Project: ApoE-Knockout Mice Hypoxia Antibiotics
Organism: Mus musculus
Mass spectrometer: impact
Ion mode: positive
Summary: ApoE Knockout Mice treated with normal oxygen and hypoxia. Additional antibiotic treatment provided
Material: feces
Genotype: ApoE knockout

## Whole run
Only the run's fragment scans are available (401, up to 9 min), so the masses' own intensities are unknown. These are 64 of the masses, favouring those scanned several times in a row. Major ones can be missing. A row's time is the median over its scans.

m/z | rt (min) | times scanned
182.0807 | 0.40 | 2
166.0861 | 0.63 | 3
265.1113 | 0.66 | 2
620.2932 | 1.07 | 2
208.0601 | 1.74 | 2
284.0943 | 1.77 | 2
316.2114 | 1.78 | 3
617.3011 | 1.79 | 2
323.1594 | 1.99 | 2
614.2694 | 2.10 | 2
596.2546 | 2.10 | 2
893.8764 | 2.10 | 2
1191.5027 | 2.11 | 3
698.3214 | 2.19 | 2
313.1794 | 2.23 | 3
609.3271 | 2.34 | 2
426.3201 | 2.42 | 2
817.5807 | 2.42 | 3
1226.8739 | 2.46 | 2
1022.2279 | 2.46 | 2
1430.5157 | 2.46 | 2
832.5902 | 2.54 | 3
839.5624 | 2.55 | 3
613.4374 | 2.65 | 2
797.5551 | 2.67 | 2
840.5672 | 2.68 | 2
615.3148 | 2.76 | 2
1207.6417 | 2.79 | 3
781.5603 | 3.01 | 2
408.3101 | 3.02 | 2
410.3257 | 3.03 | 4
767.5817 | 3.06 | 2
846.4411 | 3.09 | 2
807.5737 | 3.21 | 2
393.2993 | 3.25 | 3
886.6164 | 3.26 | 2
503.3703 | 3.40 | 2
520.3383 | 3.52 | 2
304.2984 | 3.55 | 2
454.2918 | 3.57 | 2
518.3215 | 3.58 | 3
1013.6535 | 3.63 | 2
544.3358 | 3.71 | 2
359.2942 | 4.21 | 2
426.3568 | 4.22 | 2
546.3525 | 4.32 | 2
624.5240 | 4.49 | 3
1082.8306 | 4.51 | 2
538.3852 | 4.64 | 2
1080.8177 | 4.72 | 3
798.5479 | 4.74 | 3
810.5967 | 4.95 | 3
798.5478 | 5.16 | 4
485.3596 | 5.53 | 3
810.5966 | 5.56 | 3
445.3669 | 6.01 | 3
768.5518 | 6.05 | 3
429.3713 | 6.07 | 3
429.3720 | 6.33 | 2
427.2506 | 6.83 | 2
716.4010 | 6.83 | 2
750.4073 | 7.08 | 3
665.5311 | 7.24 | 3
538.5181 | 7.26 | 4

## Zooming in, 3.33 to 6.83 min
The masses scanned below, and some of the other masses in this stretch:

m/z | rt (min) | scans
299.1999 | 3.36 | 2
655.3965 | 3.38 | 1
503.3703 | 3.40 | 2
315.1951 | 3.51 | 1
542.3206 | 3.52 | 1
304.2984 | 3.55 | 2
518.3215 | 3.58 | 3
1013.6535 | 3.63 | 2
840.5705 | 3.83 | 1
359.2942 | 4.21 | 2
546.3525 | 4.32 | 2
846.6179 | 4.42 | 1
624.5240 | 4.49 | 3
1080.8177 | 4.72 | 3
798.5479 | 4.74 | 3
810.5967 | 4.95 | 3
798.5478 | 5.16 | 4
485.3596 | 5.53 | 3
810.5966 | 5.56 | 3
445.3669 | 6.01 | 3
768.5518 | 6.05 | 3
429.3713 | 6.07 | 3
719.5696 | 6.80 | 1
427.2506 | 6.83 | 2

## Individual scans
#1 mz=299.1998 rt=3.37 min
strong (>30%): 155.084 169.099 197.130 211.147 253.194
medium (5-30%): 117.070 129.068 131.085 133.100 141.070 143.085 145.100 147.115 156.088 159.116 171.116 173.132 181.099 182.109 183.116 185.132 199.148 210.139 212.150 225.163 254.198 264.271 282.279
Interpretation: Mass differences fit CH2O2 to 253.194. Likely formula C20H26O2 ([M+H]+, ion C20H27O2+). Class: Prenol lipids.
Chance of each structure:
0.17 CC(C)c1ccc2c(c1)C(O)CC1C(C)(C(=O)O)CCCC21C as [M+H-H2O]+
0.05 CC(C)c1ccc2c(c1)CC=C1C(C)(C(=O)O)CCCC12C as [M+H]+
0.05 CC(C)c1ccc2c(c1)CC1OC(=O)C3(C)CCCC2(C)C13 as [M+H]+
0.73 none of these

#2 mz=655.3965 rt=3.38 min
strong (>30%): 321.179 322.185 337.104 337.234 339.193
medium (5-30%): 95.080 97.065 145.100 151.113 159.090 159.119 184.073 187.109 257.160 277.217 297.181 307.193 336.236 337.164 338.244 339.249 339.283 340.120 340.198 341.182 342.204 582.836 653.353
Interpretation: Best ion formula, uncertain: C40H56NaO6+. A better scan would help confirm this.

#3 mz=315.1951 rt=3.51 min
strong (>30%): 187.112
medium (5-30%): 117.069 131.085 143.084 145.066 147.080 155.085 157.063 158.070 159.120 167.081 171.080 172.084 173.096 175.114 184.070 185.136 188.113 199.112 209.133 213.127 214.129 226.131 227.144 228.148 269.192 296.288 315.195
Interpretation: Tentatively CC(C)c1ccc2c(c1)C(=O)CC1C(C)(C(=O)O)CCCC21C (C20H26O3, [M+H]+). Class: Prenol lipids.
Chance of each structure for C20H26O3 [M+H]+:
0.61 CC(C)c1ccc2c(c1)C(=O)CC1C(C)(C(=O)O)CCCC21C
0.06 CC(C)c1ccc2c(c1)C(=O)CC1C(C)(C)CCCC21C(=O)O
0.05 CC(C)c1ccc2c(c1)C(=O)CC1C(C)(OC=O)CCCC21C
0.04 CC(C)c1ccc2c(c1)CC(=O)C1C(C)(C(=O)O)CCCC21C
0.04 CC(C)c1ccc2c(c1)C(=O)CC1(C)C(C(=O)O)CCCC21C
0.20 none of these

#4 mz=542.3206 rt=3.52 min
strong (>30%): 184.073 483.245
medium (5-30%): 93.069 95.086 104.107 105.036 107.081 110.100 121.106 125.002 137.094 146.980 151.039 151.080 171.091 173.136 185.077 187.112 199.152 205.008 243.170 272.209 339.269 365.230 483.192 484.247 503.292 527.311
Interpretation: Mass differences fit C3H9N to 483.245. Assigned product ions: 483.245 C23H41NaO7P+, 243.170 C15H24NaO+, 187.112 C13H15O+, 146.980 C2H5NaO4P+, 137.094 C7H14NaO+, 104.107 C5H14NO+. Best ion formula, uncertain: C26H50NNaO7P+. Class: Glycerophospholipids.

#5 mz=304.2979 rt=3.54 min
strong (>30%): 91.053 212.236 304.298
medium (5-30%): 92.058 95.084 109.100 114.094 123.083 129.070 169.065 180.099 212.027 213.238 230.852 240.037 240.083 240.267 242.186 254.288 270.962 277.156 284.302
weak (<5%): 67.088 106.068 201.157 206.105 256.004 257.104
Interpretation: [M]+ of C21H38N; a weak lead is Benzododecinium, CCCCCCCCCCCC[N+](C)(C)Cc1ccccc1 or something close to it. Class: Benzene and substituted derivatives. A better scan would help confirm this.

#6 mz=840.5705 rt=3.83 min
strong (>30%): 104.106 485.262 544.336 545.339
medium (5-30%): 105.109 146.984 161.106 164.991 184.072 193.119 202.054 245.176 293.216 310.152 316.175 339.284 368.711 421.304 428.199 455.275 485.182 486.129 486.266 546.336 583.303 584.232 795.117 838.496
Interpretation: Small ions: 161.106 C10H13N2+, 104.106 C5H14NO+.

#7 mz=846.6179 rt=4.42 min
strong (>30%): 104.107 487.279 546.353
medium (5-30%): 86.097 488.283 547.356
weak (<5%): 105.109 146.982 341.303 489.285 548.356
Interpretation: Small ions: 104.107 C5H14NO+, 86.097 C5H12N+.

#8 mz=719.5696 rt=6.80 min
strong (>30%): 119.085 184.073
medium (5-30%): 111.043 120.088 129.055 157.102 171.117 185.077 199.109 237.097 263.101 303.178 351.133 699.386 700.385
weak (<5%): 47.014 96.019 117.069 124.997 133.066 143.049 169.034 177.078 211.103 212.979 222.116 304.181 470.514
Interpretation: Best ion formula, uncertain: C39H80N2O7P+.

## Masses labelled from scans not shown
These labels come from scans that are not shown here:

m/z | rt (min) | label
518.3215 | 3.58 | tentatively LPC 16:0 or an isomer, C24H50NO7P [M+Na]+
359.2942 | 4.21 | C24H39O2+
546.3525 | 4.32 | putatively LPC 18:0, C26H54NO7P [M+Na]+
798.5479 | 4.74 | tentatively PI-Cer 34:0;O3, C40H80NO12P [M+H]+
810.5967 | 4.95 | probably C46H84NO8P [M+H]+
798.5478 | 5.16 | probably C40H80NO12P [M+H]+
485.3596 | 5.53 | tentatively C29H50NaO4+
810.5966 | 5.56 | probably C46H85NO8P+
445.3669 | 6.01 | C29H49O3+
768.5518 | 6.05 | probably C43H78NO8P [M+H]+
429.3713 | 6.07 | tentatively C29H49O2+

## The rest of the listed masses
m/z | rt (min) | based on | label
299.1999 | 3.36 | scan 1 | probably C20H26O2 [M+H]+
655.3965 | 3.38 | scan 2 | tentatively C40H56NaO6+
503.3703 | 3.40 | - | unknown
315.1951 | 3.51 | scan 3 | tentatively CC(C)c1ccc2c(c1)C(=O)CC1C(C)(C(=O)O)CCCC21C, C20H26O3 [M+H]+
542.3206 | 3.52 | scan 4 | tentatively C26H50NNaO7P+
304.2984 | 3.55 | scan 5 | tentatively Benzododecinium or an isomer, C21H38N [M]+, usually a lab contaminant
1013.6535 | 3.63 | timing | probably [2M+Na]+ of the molecule that gives 518.3215 (tentatively LPC 16:0 or an isomer)
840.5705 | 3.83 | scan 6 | unknown
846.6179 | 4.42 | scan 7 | unknown
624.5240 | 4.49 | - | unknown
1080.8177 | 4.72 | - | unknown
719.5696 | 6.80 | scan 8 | tentatively C39H80N2O7P+
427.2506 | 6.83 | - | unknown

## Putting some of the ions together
- At 3.58 min, 2 masses probably come from one molecule, tentatively LPC 16:0 or an isomer (C24H50NO7P): 518.3215 [M+Na]+ and 1013.6535 [2M+Na]+.